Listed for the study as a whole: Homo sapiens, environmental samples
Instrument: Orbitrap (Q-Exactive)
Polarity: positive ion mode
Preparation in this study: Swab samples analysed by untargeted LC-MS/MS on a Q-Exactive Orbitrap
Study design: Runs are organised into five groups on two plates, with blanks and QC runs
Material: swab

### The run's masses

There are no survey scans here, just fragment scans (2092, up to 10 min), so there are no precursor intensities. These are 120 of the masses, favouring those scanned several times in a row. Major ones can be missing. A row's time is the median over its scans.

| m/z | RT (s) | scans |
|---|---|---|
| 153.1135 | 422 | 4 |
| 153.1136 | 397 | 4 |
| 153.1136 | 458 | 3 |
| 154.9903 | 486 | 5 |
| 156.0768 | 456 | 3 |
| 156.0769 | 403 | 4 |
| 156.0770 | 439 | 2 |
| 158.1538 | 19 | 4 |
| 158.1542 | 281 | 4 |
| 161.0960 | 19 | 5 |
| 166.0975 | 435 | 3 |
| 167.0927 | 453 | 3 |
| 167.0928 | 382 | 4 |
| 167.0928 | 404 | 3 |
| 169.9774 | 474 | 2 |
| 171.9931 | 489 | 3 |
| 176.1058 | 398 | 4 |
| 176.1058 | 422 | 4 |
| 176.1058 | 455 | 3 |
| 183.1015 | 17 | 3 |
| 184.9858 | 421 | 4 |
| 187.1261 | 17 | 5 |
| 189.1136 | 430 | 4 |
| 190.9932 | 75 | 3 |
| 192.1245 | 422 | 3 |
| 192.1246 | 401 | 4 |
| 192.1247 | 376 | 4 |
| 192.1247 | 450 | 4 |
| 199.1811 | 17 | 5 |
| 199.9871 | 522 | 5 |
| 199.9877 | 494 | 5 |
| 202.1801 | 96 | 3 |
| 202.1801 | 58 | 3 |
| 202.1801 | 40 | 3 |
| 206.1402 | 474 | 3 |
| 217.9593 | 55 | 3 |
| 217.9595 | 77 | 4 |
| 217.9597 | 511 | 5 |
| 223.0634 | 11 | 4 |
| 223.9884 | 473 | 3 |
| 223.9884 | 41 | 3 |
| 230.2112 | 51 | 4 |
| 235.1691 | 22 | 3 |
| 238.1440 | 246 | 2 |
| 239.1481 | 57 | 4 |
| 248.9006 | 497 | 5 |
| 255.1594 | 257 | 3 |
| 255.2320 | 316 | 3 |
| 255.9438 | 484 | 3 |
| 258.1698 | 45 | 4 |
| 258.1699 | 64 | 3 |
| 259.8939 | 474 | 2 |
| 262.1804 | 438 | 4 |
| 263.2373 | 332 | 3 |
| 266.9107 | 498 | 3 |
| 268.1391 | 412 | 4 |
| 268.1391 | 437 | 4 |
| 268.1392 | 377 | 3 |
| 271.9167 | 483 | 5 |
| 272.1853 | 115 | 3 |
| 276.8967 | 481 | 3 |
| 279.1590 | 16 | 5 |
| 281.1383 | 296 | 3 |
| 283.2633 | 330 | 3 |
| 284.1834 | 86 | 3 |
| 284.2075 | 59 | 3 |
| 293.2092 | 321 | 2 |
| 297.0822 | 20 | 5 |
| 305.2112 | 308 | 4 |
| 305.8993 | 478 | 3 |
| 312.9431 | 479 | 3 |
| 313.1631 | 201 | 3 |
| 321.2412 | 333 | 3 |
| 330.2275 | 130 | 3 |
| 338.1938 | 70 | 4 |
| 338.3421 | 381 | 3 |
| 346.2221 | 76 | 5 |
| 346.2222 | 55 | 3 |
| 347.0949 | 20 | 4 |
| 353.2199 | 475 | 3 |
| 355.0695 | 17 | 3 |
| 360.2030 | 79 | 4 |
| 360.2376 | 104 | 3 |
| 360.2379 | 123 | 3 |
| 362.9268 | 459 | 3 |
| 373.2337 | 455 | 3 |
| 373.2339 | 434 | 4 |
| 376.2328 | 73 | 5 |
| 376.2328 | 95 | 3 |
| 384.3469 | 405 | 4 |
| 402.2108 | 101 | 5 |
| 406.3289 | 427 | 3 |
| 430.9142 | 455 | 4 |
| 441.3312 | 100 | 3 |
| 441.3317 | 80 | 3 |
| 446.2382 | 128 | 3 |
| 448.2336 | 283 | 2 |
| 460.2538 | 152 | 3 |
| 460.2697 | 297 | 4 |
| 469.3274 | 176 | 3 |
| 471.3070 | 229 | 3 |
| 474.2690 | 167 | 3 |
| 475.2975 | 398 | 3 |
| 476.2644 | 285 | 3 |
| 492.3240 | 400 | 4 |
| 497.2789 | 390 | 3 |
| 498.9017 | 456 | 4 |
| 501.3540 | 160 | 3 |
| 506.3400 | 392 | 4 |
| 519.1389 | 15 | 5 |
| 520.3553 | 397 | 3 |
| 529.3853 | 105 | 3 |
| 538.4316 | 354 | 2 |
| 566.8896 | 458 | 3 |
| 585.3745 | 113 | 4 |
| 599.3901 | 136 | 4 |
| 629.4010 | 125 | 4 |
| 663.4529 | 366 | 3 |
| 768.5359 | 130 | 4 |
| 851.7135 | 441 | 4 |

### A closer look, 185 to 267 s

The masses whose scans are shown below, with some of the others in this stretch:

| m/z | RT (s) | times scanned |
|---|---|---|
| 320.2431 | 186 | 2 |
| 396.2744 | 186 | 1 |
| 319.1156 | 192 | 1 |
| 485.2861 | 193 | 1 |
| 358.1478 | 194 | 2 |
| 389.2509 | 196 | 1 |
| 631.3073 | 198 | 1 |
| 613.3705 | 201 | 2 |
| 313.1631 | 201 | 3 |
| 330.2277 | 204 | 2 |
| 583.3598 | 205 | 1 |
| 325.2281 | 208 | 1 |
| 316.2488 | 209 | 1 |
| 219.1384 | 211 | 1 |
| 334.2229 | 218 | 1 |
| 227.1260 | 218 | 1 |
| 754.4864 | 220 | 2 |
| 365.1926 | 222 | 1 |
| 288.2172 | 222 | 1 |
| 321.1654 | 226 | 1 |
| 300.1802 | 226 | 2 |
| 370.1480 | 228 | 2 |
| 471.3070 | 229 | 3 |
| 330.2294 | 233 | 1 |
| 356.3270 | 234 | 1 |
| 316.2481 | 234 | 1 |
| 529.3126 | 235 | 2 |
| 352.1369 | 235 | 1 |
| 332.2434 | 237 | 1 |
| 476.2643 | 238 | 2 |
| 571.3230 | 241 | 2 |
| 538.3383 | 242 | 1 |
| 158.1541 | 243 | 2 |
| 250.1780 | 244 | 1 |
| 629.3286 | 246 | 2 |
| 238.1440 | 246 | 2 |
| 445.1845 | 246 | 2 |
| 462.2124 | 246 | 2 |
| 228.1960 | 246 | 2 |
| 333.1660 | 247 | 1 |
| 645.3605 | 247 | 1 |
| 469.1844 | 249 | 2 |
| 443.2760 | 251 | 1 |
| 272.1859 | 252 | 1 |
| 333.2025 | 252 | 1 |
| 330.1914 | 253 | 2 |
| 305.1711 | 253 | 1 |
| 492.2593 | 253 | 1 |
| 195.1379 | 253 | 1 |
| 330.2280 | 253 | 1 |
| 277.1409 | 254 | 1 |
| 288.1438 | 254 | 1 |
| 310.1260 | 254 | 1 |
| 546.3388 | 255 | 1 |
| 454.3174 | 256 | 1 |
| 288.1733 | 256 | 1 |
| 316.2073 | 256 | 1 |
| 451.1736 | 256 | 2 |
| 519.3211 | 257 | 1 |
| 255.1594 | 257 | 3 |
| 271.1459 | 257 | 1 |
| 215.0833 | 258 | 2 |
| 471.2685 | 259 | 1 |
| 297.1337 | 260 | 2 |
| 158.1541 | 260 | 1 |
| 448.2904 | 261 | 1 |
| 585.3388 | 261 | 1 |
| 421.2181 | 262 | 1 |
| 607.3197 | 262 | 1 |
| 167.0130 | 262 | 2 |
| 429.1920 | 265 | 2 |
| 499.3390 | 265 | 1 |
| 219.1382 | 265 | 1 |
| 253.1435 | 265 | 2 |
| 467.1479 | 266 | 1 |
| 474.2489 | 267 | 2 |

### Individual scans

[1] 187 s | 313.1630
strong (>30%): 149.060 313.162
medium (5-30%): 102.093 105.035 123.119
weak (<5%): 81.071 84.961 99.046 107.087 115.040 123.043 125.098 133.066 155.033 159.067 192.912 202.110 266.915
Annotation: Tentative composition C14H26NaO6+. This spectrum alone may not be enough to confirm it. (p = 0.68).
Annotated peaks:
- 313.162 C14H26NaO6+ precursor
- 159.067 C7H11O4+
- 155.033 C5H8NaO4+
- 149.060 C9H9O2+
- 133.066 C9H9O+
- 115.040 C5H7O3+
- 81.071 C6H9+

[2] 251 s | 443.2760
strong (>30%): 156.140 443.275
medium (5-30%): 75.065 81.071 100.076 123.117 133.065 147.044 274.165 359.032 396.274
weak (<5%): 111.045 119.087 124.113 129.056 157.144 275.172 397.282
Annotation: Ion C22H39N2O7+, likely [M+H]+ of C22H38N2O7; structure open. This ion alone may not settle the call. (p = 0.76).
Annotated peaks:
- 443.275 C22H39N2O7+ precursor
- 274.165 C13H24NO5+
- 147.044 C9H7O2+
- 133.065 C9H9O+
- 129.056 C6H9O3+
- 124.113 C8H14N+
- 111.045 C6H7O2+
- 100.076 C5H10NO+

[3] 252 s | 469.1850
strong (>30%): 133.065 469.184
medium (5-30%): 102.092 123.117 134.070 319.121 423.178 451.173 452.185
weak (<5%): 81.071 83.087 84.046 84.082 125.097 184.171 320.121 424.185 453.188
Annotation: Tentative composition C24H30NaO8+. (p = 0.51).
Annotated peaks:
- 469.184 C24H30NaO8+ precursor
- 423.178 C23H28NaO6+ (CH2O2 lost)
- 133.065 C9H9O+
- 81.071 C6H9+

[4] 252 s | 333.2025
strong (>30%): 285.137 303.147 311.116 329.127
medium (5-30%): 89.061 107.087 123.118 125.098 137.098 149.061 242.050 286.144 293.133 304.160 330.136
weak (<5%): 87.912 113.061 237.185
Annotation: Tentative composition C18H30NaO4+. This ion alone may not settle the call. Some main peaks are unassigned, so the spectrum may be mixed.

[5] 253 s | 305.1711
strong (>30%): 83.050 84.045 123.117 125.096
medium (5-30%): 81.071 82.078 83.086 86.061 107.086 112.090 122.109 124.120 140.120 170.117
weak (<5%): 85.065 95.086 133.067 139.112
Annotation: Tentative formulas, best first: C13H25N2O6+, score 0.53. If right, neutral C13H24N2O6, [M+H]+. If C13H25N2O6+: fragment formulas: 170.117 C9H16NO2+, 139.112 C9H15O+, 125.096 C8H13O+, 107.086 C8H11+, 86.061 C4H8NO+, 85.065 C5H9O+, 84.045 C4H6NO+, 83.086 C6H11+, 83.050 C5H7O+, 81.071 C6H9+.

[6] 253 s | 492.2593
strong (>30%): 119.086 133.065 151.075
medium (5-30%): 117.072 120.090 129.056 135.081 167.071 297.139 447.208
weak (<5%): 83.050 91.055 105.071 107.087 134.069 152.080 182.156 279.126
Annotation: Tentative composition C26H38NO8+. (p = 0.51).
Annotated peaks:
- 167.071 C9H11O3+
- 151.075 C9H11O2+
- 135.081 C9H11O+
- 133.065 C9H9O+
- 119.086 C9H11+
- 107.087 C8H11+

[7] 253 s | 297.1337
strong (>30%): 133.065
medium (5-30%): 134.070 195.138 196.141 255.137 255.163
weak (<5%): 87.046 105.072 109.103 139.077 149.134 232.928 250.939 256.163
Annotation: Ion C15H21O6+, likely [M+H]+ of C15H20O6; structure open. (p = 0.76).
Annotated peaks:
- 195.138 C12H19O2+
- 133.065 C9H9O+

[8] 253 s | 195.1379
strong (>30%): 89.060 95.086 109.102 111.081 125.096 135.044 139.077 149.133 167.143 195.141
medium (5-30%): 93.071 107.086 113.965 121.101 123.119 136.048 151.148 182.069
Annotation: Ion C12H19O2+, likely [M+H]+ of C12H18O2; structure open. (p = 0.85).
Annotated peaks:
- 195.141 C12H19O2+ precursor
- 167.143 C11H19O+ (CO lost)
- 151.148 C11H19+ (CO2 lost)
- 149.133 C11H17+ (CH2O2 lost)
- 125.096 C8H13O+ (C4H6O lost)
- 121.101 C9H13+ (C3H6O2 lost)
- 111.081 C7H11O+ (C5H8O lost)
- 109.102 C8H13+ (C4H6O2 lost)
- 107.086 C8H11+ (C4H8O2 lost)
- 95.086 C7H11+
- 93.071 C7H9+

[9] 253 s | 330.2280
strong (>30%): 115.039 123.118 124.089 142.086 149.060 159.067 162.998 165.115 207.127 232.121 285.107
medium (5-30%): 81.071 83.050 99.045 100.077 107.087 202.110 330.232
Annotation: Ion formula C17H32NO5+; adduct and structure open. A better scan would help confirm this. (p = 0.91).
Annotated peaks:
- 330.232 C17H32NO5+ precursor
- 165.115 C10H15NO+•
- 149.060 C9H9O2+
- 115.039 C5H7O3+
- 107.087 C8H11+
- 99.045 C5H7O2+
- 83.050 C5H7O+
- 81.071 C6H9+

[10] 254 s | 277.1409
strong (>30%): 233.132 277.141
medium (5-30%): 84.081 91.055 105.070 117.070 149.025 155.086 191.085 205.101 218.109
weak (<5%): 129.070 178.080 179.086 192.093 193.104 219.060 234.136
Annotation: Fragments with one fitting formula: 105.070 C8H9+, 91.055 C7H7+, 84.081 C5H10N+. Often a marker: 91.055 (benzyl or tropylium), 84.081 (lysine or pipecolate immonium); isomers are possible.

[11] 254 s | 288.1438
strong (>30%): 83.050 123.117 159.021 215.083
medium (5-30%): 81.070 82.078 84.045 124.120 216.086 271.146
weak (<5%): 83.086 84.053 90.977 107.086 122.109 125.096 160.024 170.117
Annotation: Fragments with one fitting formula: 84.045 C4H6NO+, 83.050 C5H7O+, 81.070 C6H9+.

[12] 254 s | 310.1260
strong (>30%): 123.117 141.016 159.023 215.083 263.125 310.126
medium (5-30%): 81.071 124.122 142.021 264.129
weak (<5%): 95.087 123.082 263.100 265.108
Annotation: Fragments with one fitting formula: 81.071 C6H9+.

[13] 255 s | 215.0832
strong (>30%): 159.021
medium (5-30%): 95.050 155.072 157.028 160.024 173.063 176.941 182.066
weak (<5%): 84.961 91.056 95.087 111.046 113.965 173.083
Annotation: Neutral losses: C4H8 to 159.021. Fragments with one fitting formula: 95.050 C6H7O+.

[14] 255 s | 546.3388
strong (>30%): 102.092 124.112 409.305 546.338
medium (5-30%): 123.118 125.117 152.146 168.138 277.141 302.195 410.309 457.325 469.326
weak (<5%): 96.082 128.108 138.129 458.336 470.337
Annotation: Tentative composition C26H48N3O9+. This ion alone may not settle the call. (p = 0.55).
Annotated peaks:
- 546.338 C26H48N3O9+ precursor
- 277.141 C11H21N2O6+
- 168.138 C10H18NO+
- 124.112 C8H14N+
- 102.092 C5H12NO+

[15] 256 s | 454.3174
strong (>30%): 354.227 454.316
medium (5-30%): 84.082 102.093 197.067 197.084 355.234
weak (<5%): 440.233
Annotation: Tentative composition C25H44NO6+. A better scan would help confirm this.

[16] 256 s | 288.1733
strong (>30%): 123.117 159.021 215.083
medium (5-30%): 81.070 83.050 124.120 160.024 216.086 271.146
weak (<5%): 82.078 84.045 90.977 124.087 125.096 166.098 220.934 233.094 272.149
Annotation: Fragments with one fitting formula: 83.050 C5H7O+, 81.070 C6H9+.

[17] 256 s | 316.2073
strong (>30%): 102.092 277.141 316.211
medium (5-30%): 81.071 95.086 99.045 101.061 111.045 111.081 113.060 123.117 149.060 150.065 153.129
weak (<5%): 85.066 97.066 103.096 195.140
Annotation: Fragments with one fitting formula: 113.060 C6H9O2+, 111.081 C7H11O+, 102.092 C5H12NO+, 95.086 C7H11+.

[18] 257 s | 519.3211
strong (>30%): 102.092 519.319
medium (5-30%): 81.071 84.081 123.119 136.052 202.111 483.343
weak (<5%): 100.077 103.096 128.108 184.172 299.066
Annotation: Fragments with one fitting formula: 102.092 C5H12NO+, 84.081 C5H10N+.

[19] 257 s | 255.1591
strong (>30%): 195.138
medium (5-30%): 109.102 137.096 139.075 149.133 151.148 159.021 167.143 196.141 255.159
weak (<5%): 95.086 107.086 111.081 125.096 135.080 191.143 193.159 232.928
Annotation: Ion C14H23O4+, likely [M+H]+ of C14H22O4; structure open. (p = 0.89).
Annotated peaks:
- 255.159 C14H23O4+ precursor
- 195.138 C12H19O2+ (C2H4O2 lost)
- 193.159 C13H21O+ (CH2O3 lost)
- 191.143 C13H19O+ (CH2O2 + H2O lost)
- 167.143 C11H19O+ (C3H4O3 lost)
- 151.148 C11H19+
- 149.133 C11H17+
- 139.075 C8H11O2+
- 137.096 C9H13O+
- 125.096 C8H13O+
- 109.102 C8H13+

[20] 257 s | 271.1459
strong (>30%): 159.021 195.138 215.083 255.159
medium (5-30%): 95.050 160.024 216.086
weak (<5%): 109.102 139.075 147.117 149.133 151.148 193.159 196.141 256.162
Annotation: Ion C14H24O3P+, likely [M+H]+ of C14H23O3P; structure open. (p = 0.71). Class: Benzene and substituted derivatives.
Annotated peaks:
- 215.083 C10H16O3P+ (C4H8 lost)
- 159.021 C6H8O3P+
- 109.102 C8H13+
Candidates for C14H23O3P [M+H]+, with the chance of each:
- bis(2-methylpropyl) phenyl phosphite, CC(C)COP(OCC(C)C)Oc1ccccc1: 0.05
- dibutyl phenyl phosphite, CCCCOP(OCCCC)Oc1ccccc1: 0.05
- something else: 0.90

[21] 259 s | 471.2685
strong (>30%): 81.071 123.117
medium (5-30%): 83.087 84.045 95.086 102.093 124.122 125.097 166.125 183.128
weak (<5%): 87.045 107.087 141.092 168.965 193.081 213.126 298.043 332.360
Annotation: Fragments with one fitting formula: 95.086 C7H11+, 84.045 C4H6NO+, 81.071 C6H9+. Often a marker: 84.045 (glutamate or glutamine fragment); isomers are possible.

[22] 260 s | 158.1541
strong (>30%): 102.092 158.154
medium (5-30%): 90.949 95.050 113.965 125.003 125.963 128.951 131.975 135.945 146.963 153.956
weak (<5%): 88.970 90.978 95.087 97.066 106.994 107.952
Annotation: Tentative composition C9H20NO+.

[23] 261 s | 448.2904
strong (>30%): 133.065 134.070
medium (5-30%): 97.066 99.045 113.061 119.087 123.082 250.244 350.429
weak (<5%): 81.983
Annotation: Tentative composition C22H42NO8+.
Annotated peaks:
- 133.065 C9H9O+
- 119.087 C9H11+
- 113.061 C6H9O2+
- 99.045 C5H7O2+
- 97.066 C6H9O+

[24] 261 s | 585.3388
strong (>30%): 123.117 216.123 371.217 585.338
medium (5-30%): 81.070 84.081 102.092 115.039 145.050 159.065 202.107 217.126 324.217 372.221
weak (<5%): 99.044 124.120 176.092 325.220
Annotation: Tentative composition C29H49N2O10+. (p = 0.58).
Annotated peaks:
- 585.338 C29H49N2O10+ precursor
- 216.123 C10H18NO4+
- 202.107 C9H16NO4+
- 159.065 C7H11O4+
- 145.050 C6H9O4+
- 115.039 C5H7O3+
- 102.092 C5H12NO+
- 99.044 C5H7O2+
- 84.081 C5H10N+
- 81.070 C6H9+

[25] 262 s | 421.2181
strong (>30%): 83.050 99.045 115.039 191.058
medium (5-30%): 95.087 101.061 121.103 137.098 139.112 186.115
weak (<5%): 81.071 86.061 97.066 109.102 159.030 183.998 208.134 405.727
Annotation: Fragments with one fitting formula: 139.112 C9H15O+, 115.039 C5H7O3+, 99.045 C5H7O2+, 83.050 C5H7O+.

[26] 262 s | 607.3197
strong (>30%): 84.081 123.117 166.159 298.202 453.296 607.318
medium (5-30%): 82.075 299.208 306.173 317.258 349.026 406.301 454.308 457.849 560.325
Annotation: Fragments with one fitting formula: 84.081 C5H10N+. Often a marker: 84.081 (lysine or pipecolate immonium); isomers are possible.

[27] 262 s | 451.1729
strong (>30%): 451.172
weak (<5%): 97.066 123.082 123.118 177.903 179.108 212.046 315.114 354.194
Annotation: Tentative composition C24H28NaO7+.

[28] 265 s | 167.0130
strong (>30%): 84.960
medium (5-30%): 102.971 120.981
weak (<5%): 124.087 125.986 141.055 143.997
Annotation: Likely inorganic or metal-containing ion. (p = 0.80)

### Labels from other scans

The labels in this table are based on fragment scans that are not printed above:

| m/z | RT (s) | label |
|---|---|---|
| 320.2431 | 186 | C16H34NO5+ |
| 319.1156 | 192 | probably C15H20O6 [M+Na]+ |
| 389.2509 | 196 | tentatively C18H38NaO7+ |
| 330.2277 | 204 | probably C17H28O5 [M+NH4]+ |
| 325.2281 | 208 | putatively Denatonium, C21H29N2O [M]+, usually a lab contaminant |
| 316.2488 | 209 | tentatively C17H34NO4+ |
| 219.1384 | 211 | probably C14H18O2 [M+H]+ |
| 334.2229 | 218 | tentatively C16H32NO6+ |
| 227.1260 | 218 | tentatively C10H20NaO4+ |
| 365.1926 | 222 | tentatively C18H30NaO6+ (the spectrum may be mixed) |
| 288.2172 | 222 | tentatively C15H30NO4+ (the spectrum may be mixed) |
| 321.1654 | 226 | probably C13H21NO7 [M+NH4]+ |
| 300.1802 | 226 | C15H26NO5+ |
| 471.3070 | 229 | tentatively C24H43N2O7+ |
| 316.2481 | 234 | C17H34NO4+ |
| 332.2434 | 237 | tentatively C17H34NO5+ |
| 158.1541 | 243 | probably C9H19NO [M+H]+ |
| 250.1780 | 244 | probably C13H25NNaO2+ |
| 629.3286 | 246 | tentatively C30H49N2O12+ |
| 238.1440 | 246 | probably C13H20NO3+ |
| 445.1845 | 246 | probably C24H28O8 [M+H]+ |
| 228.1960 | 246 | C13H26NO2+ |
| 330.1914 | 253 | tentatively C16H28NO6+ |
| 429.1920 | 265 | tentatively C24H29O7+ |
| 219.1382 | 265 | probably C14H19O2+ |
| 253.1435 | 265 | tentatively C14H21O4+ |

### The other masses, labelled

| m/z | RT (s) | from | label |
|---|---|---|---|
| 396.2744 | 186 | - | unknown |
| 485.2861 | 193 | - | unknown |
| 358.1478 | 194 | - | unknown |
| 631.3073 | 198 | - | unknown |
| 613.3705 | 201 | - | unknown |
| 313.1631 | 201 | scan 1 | tentatively C14H26NaO6+ |
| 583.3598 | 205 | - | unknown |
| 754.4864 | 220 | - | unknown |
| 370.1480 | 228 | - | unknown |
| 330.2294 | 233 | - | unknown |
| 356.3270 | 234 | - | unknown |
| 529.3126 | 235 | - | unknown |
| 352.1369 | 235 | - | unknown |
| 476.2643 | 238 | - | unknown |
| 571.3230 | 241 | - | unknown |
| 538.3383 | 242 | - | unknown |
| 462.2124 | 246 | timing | probably [M+NH4]+ of the molecule that gives 445.1845 (C24H28O8) |
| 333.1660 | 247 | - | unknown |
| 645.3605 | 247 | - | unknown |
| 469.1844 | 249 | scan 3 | tentatively C24H30NaO8+ |
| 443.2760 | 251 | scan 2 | probably C22H38N2O7 [M+H]+ |
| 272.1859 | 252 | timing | probably [M+NH4]+ of the molecule that gives 255.1594 (C14H22O4) |
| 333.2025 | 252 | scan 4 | tentatively C18H30NaO4+ (the spectrum may be mixed) |
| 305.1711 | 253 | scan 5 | unknown |
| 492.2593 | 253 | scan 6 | tentatively C26H38NO8+ |
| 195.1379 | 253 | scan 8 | probably C12H18O2 [M+H]+ |
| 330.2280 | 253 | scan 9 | probably C17H32NO5+ |
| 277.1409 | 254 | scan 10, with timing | probably [M+Na]+ of the molecule that gives 255.1594 (C14H22O4) |
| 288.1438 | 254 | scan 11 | unknown |
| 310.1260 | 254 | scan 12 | unknown |
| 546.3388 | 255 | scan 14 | tentatively C26H48N3O9+ |
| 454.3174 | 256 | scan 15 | tentatively C25H44NO6+ |
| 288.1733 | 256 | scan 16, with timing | probably [M+NH4]+ of the molecule that gives 271.1459 (C14H23O3P) |
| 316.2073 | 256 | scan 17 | unknown |
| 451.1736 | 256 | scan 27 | tentatively C24H28NaO7+ |
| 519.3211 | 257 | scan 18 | unknown |
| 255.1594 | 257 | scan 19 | probably C14H22O4 [M+H]+ |
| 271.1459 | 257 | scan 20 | probably C14H23O3P [M+H]+ |
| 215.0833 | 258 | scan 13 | unknown |
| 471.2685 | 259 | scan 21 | unknown |
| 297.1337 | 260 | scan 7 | probably C15H20O6 [M+H]+ |
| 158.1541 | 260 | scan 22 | tentatively C9H20NO+ |
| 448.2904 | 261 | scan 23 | tentatively C22H42NO8+ |
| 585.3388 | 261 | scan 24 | tentatively C29H49N2O10+ |
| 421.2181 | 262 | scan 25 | unknown |
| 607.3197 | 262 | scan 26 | unknown |
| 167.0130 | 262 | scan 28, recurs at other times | probably an inorganic or metal-containing ion (perhaps background, or a peak's tail) |
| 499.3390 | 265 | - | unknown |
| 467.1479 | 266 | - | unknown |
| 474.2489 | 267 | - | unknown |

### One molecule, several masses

- At 246 s, 2 masses probably come from one molecule, C24H28O8: 445.1845 [M+H]+ and 462.2124 [M+NH4]+.
- At 257 s, 3 masses probably come from one molecule, C14H22O4: 255.1594 [M+H]+, 277.1409 [M+Na]+ and 272.1859 [M+NH4]+.
- At 257 s, 2 masses probably come from one molecule, C14H23O3P: 271.1459 [M+H]+ and 288.1733 [M+NH4]+.